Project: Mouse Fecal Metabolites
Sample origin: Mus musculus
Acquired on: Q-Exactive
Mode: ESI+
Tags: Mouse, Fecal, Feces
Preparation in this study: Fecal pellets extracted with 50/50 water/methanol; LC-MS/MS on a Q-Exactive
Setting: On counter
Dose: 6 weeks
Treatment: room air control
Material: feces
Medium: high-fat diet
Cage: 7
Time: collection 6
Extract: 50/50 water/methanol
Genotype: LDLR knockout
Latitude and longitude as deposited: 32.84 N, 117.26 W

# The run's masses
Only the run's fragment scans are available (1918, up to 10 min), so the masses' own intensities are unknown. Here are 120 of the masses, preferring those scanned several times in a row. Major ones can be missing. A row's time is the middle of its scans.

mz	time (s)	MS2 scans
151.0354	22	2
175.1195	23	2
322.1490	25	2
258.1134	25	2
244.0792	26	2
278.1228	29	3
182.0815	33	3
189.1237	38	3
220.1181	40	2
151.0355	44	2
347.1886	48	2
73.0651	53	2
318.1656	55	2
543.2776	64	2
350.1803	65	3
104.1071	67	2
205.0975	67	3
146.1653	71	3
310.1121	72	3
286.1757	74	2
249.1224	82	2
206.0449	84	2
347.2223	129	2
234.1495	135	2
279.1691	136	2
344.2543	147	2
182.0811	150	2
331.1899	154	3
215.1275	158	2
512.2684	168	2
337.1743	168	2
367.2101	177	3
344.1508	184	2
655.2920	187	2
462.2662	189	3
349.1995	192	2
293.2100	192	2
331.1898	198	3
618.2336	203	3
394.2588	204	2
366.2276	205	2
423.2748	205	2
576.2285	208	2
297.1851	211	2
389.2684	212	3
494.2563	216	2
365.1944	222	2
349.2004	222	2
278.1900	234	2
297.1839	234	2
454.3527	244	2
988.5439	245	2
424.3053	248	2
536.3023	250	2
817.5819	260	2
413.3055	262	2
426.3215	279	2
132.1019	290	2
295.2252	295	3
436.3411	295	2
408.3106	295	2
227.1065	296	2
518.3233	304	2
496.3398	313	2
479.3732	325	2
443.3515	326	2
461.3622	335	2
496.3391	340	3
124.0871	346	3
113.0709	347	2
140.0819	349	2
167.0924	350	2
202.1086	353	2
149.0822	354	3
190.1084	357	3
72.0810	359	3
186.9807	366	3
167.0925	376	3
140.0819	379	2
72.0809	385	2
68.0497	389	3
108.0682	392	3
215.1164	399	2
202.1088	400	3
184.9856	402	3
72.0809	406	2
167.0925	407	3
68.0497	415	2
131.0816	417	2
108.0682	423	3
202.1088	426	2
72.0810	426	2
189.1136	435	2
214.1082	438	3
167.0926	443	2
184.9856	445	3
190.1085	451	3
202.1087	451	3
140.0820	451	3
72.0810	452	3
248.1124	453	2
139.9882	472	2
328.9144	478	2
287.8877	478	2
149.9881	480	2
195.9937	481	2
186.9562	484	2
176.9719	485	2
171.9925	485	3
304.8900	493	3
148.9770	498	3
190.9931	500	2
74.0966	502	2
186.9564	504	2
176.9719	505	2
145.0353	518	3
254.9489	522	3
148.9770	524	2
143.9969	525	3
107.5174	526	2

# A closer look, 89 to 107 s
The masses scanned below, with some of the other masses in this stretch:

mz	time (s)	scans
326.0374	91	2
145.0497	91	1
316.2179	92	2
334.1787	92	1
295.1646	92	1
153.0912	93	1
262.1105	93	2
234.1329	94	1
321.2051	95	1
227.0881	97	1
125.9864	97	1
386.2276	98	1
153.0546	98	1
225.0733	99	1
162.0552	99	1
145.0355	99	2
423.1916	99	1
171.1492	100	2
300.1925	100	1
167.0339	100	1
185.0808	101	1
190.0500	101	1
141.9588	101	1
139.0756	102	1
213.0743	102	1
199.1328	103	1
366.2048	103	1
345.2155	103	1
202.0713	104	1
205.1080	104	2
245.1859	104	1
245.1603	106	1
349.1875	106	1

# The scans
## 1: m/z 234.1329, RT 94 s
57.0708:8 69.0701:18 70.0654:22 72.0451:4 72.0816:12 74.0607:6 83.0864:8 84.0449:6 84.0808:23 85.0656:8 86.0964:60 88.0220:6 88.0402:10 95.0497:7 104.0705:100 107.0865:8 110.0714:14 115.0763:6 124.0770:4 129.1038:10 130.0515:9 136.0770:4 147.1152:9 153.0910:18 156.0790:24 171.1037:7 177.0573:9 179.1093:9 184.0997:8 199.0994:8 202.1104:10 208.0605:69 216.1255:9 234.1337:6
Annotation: Tentatively Methyl pantothenate, COC(=O)CCNC(=O)C(O)C(C)(C)CO (C10H19NO5, [M+H]+).
Peak formulas, by exact mass: m/z 57.0708 C4H9+ | m/z 69.0701 C5H9+ | m/z 70.0654 C4H8N+ | m/z 72.0451 C3H6NO+ | m/z 72.0816 C4H10N+ | m/z 74.0607 C3H8NO+ | m/z 83.0864 C6H11+ | m/z 84.0449 C4H6NO+ | m/z 84.0808 C5H10N+ | m/z 85.0656 C5H9O+ | m/z 86.0964 C5H12N+ | m/z 88.0402 C3H6NO2+ | m/z 95.0497 C6H7O+ | m/z 104.0705 C4H10NO2+ | m/z 107.0865 C8H11+ | m/z 115.0763 C6H11O2+ | m/z 153.0910 C9H13O2+ | m/z 234.1337 C10H20NO5+ (precursor)
Possible structures for C10H19NO5 [M+H]+ (probability): Methyl pantothenate, COC(=O)CCNC(=O)C(O)C(C)(C)CO: 53% | CC(CC(=O)O)NC(=O)C(O)C(C)(C)CO: 3% | none of these: 44%

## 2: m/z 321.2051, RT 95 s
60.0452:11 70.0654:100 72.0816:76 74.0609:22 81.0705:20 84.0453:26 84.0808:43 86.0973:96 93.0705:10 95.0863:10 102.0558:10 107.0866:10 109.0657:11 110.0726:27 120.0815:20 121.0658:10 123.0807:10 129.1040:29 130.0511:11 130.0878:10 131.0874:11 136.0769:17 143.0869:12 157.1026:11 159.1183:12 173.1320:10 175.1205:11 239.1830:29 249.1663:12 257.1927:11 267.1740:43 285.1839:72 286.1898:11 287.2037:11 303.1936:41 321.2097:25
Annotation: Mass differences fit H2O to 303.1936, 2 H2O to 285.1839, 3 H2O to 267.1740. By mass alone: 173.1320 C13H17+, 121.0658 C8H9O+, 120.0815 C8H10N+, 109.0657 C7H9O+, 107.0866 C8H11+, 102.0558 C4H8NO2+, 95.0863 C7H11+, 93.0705 C7H9+, 86.0973 C5H12N+, 84.0808 C5H10N+, 84.0453 C4H6NO+, 81.0705 C6H9+, 74.0609 C3H8NO+, 72.0816 C4H10N+, 70.0654 C4H8N+, 60.0452 C2H6NO+. Formula: undetermined. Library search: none.

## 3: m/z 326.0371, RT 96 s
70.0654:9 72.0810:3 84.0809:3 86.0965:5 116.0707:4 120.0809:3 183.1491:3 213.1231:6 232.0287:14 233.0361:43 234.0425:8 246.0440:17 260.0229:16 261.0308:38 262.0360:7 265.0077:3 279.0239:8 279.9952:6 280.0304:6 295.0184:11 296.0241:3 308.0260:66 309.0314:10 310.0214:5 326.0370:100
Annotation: Likely Urothion, CSc1c(C(O)CO)sc2nc3nc(N)[nH]c(=O)c3nc12 (C11H11N5O3S2, [M+H]+). Class: Pteridines and derivatives.
Peak formulas, by exact mass: m/z 70.0654 C4H8N+ | m/z 120.0809 C8H10N+ | m/z 232.0287 C9H6N5OS+ loss of C2H6O2S | m/z 233.0361 C9H7N5OS+• | m/z 246.0440 C10H8N5OS+ loss of CH4O2S | m/z 260.0229 C10H6N5O2S+ | m/z 261.0308 C10H7N5O2S+• | m/z 279.0239 C10H9N5OS2+• | m/z 279.9952 C9H6N5O2S2+ loss of C2H6O | m/z 280.0304 C10H10N5OS2+ loss of CH2O2 | m/z 295.0184 C10H9N5O2S2+• | m/z 308.0260 C11H10N5O2S2+ loss of H2O | m/z 326.0370 C11H12N5O3S2+ (precursor)
Possible structures for C11H11N5O3S2 [M+H]+ (probability): Urothion, CSc1c(C(O)CO)sc2nc3nc(N)[nH]c(=O)c3nc12: 77% | none of these: 23%

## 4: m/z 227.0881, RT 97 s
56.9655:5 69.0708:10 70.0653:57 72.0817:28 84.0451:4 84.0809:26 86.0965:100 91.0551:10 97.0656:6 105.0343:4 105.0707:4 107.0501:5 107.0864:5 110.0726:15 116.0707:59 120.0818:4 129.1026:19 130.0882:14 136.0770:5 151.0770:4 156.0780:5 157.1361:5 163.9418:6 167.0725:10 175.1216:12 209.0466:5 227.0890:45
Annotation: By mass alone: 97.0656 C6H9O+, 91.0551 C7H7+, 69.0708 C5H9+. Candidate ion formulas, none certain: C7H19N2O2S2+ 0.28. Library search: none.

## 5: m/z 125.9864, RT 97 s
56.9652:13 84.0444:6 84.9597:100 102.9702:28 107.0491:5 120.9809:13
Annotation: Probably not a sample metabolite as such: calcium adduct ion, CaC3H4NO2+.

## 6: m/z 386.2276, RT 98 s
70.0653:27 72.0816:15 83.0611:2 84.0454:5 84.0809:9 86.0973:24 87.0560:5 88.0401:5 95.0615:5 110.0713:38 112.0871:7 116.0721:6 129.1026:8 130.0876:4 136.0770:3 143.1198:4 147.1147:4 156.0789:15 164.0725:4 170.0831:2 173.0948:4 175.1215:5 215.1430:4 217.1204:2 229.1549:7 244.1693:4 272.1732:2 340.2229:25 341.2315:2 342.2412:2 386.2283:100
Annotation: C18H32N3O6+; most likely C18H31N3O6 as [M+H]+. No structure assigned.
Peak formulas, by exact mass: m/z 70.0653 C4H8N+ | m/z 72.0816 C4H10N+ | m/z 83.0611 C4H7N2+ | m/z 84.0454 C4H6NO+ | m/z 84.0809 C5H10N+ | m/z 86.0973 C5H12N+ | m/z 87.0560 C3H7N2O+ | m/z 88.0401 C3H6NO2+ | m/z 95.0615 C5H7N2+ | m/z 110.0713 C5H8N3+ | m/z 112.0871 C5H10N3+ | m/z 129.1026 C6H13N2O+ | m/z 173.0948 C10H11N3+• | m/z 215.1430 C15H19O+ | m/z 229.1549 C11H21N2O3+ | m/z 244.1693 C16H22NO+ | m/z 340.2229 C17H30N3O4+ loss of CH2O2 | m/z 386.2283 C18H32N3O6+ (precursor)

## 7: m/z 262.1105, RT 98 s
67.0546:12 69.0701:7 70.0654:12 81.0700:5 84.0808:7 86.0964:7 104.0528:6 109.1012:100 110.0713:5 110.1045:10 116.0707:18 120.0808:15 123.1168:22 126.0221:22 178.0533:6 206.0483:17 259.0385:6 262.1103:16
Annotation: Tentative composition C11H20NO4S+.
Peak formulas, by exact mass: m/z 67.0546 C5H7+ | m/z 69.0701 C5H9+ | m/z 70.0654 C4H8N+ | m/z 81.0700 C6H9+ | m/z 84.0808 C5H10N+ | m/z 86.0964 C5H12N+ | m/z 104.0528 C4H10NS+ | m/z 109.1012 C8H13+ | m/z 116.0707 C5H10NO2+ | m/z 120.0808 C8H10N+ | m/z 123.1168 C9H15+ | m/z 126.0221 C2H8NO3S+ | m/z 178.0533 C6H12NO3S+ loss of C5H8O | m/z 206.0483 C7H12NO4S+ loss of C4H8 | m/z 262.1103 C11H20NO4S+ (precursor)

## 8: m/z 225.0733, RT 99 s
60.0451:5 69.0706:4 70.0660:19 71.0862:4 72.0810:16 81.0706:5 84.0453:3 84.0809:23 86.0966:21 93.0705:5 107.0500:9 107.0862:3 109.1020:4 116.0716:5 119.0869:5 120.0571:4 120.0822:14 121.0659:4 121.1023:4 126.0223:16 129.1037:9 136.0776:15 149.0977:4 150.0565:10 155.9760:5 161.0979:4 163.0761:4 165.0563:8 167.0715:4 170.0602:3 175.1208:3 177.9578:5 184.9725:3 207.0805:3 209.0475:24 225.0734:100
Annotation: By mass alone: 93.0705 C7H9+, 81.0706 C6H9+, 72.0810 C4H10N+, 71.0862 C5H11+, 69.0706 C5H9+, 60.0451 C2H6NO+. Formula: undetermined. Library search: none.

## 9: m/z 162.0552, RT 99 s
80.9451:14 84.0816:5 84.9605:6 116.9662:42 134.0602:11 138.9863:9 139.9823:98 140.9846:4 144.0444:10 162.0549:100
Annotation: Ion formula C9H8NO2+; adduct and structure open. A better scan would help confirm this. Some main peaks are unassigned, so the spectrum may be mixed.

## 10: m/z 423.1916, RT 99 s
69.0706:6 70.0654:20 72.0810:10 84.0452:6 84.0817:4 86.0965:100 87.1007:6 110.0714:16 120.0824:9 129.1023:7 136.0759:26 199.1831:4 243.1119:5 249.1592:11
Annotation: By mass alone: 86.0965 C5H12N+, 84.0452 C4H6NO+, 72.0810 C4H10N+, 70.0654 C4H8N+, 69.0706 C5H9+. Formula: undetermined. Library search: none.

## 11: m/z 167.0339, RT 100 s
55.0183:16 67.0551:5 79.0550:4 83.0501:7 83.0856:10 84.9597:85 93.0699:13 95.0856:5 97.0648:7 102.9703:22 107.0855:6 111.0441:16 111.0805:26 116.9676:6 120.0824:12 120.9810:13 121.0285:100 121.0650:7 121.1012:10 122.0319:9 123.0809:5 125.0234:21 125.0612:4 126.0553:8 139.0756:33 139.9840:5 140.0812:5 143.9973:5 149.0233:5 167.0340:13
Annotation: Mass differences fit C2H2O to 125.0234, CH2O2 to 121.0285. By mass alone: 83.0501 C5H7O+, 55.0183 C3H3O+. Formula: undetermined. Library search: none.

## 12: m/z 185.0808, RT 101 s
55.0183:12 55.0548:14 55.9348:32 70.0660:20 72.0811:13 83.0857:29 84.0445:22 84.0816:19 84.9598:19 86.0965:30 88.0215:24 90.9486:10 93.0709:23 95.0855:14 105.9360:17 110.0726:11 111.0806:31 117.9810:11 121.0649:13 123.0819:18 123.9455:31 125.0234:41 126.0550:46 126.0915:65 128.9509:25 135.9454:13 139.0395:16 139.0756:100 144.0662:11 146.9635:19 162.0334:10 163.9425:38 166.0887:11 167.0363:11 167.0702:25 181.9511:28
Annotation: Mass differences fit H2O to 167.0702, CH2O2 to 139.0756, C2H6O to 139.0395, C2H2O3 to 111.0806. By mass alone: 144.0662 C6H10NO3+, 139.0395 C7H7O3+, 95.0855 C7H11+, 93.0709 C7H9+, 83.0857 C6H11+, 55.0548 C4H7+, 55.0183 C3H3O+. Formula: undetermined. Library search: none.

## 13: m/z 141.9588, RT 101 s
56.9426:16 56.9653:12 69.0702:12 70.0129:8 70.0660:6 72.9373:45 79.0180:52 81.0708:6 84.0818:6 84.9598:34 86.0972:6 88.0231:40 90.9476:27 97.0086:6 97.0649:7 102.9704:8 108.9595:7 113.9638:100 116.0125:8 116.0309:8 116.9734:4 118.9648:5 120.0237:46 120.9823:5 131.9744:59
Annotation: Reads as inorganic or metal-containing ion.

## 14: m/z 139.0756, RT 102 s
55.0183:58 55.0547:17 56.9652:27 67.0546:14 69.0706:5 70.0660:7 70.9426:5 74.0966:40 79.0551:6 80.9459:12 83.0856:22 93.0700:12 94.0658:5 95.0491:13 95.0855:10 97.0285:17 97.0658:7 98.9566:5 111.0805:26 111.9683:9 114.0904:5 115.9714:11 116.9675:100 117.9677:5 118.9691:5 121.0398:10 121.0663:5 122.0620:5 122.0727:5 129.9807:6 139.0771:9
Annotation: Ion formula C8H11O2+; adduct and structure open.

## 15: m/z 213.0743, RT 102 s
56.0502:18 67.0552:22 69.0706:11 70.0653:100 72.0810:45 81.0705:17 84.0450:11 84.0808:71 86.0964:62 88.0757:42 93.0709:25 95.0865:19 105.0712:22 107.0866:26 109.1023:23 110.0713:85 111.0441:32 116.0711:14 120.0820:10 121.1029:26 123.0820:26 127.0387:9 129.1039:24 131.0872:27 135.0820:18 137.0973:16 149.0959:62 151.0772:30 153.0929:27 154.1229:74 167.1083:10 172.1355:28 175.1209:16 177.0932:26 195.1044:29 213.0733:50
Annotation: By mass alone: 84.0450 C4H6NO+, 81.0705 C6H9+, 70.0653 C4H8N+, 69.0706 C5H9+, 67.0552 C5H7+, 56.0502 C3H6N+. Formula: undetermined. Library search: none.

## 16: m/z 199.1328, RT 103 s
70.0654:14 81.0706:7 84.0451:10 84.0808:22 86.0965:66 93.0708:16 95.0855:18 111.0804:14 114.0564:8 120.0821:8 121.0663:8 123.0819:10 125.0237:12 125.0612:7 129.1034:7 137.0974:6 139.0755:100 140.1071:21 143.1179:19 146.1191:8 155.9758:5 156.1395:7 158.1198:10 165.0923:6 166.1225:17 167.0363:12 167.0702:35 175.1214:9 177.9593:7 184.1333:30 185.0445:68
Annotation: By mass alone: 95.0855 C7H11+, 93.0708 C7H9+, 81.0706 C6H9+. Formula: undetermined. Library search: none.

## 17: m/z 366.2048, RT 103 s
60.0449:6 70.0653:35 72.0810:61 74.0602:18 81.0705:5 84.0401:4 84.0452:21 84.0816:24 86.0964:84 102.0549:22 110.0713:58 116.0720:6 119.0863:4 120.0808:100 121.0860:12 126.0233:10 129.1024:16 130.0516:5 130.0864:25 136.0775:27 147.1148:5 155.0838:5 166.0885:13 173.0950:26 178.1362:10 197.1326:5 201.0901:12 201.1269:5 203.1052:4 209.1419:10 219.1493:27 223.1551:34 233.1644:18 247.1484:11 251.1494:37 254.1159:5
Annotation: Tentatively Val-Thr-Phe, CC(C)C(N)C(=O)NC(C(=O)NC(Cc1ccccc1)C(=O)O)C(C)O or a related isomer (C18H27N3O5, [M+H]+).
Peak formulas, by exact mass: m/z 60.0449 C2H6NO+ | m/z 70.0653 C4H8N+ | m/z 72.0810 C4H10N+ | m/z 74.0602 C3H8NO+ | m/z 81.0705 C6H9+ | m/z 84.0452 C4H6NO+ | m/z 84.0816 C5H10N+ | m/z 86.0964 C5H12N+ | m/z 102.0549 C4H8NO2+ | m/z 110.0713 C5H8N3+ | m/z 119.0863 C9H11+ | m/z 120.0808 C8H10N+ | m/z 129.1024 C6H13N2O+ | m/z 130.0864 C6H12NO2+ | m/z 178.1362 C12H18O+• | m/z 197.1326 C15H17+ | m/z 201.0901 C13H13O2+ | m/z 201.1269 C14H17O+ | m/z 219.1493 C13H19N2O+ | m/z 223.1551 C10H23O5+ | m/z 233.1644 C14H21N2O+ | m/z 254.1159 C16H16NO2+

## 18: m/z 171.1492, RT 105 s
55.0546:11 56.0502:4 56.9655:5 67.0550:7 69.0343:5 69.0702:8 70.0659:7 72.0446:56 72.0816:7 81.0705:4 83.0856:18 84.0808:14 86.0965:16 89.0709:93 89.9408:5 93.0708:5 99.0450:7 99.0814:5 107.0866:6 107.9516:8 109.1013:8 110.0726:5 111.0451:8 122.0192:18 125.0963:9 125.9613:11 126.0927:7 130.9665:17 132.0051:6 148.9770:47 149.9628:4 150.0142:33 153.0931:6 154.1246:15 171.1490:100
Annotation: Tentatively 3-Cyclohexyl-1,1-dimethylurea, CN(C)C(=O)NC1CCCCC1 (C9H18N2O, [M+H]+).
Peak formulas, by exact mass: m/z 55.0546 C4H7+ | m/z 56.0502 C3H6N+ | m/z 67.0550 C5H7+ | m/z 69.0343 C4H5O+ | m/z 69.0702 C5H9+ | m/z 70.0659 C4H8N+ | m/z 72.0446 C3H6NO+ loss of C6H13N | m/z 72.0816 C4H10N+ loss of C5H9NO | m/z 81.0705 C6H9+ loss of C3H10N2O | m/z 83.0856 C6H11+ loss of C3H8N2O | m/z 84.0808 C5H10N+ loss of C4H9NO | m/z 86.0965 C5H12N+ loss of C4H7NO | m/z 89.0709 C3H9N2O+ loss of C6H10 | m/z 93.0708 C7H9+ | m/z 99.0814 C6H11O+ loss of C3H8N2 | m/z 107.0866 C8H11+ | m/z 109.1013 C8H13+ loss of CH6N2O | m/z 125.0963 C8H13O+ loss of CH6N2 | m/z 171.1490 C9H19N2O+ (precursor)
Possible structures for C9H18N2O [M+H]+ (probability): 3-Cyclohexyl-1,1-dimethylurea, CN(C)C(=O)NC1CCCCC1: 60% | none of these: 40%

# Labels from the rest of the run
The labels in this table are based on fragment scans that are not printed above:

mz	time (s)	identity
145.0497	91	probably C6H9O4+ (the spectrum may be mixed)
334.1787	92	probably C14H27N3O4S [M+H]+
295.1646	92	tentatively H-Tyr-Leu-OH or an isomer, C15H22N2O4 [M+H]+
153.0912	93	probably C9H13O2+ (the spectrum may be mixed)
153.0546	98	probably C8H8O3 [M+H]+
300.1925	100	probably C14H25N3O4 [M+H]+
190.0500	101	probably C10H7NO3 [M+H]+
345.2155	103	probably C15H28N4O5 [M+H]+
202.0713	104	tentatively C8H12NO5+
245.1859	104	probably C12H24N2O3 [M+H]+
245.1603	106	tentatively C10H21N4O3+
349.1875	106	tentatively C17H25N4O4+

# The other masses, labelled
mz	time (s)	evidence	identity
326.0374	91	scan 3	likely Urothion, C11H11N5O3S2 [M+H]+
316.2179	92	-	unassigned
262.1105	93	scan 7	tentatively C11H20NO4S+
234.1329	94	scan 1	tentatively Methyl pantothenate, C10H19NO5 [M+H]+
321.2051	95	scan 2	unassigned
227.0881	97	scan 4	unassigned
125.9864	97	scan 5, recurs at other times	probably a calcium adduct ion (perhaps background, or a peak's tail)
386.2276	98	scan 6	probably C18H31N3O6 [M+H]+
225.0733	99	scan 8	unassigned
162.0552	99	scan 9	probably C9H8NO2+ (the spectrum may be mixed)
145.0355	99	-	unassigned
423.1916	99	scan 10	unassigned
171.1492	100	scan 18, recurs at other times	tentatively 3-Cyclohexyl-1,1-dimethylurea, C9H18N2O [M+H]+ (perhaps background, or a peak's tail)
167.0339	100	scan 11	unassigned
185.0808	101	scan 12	unassigned
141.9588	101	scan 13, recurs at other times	probably an inorganic or metal-containing ion (perhaps background, or a peak's tail)
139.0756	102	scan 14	probably C8H11O2+
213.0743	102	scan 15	unassigned
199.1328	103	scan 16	unassigned
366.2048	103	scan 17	tentatively Val-Thr-Phe or an isomer, C18H27N3O5 [M+H]+
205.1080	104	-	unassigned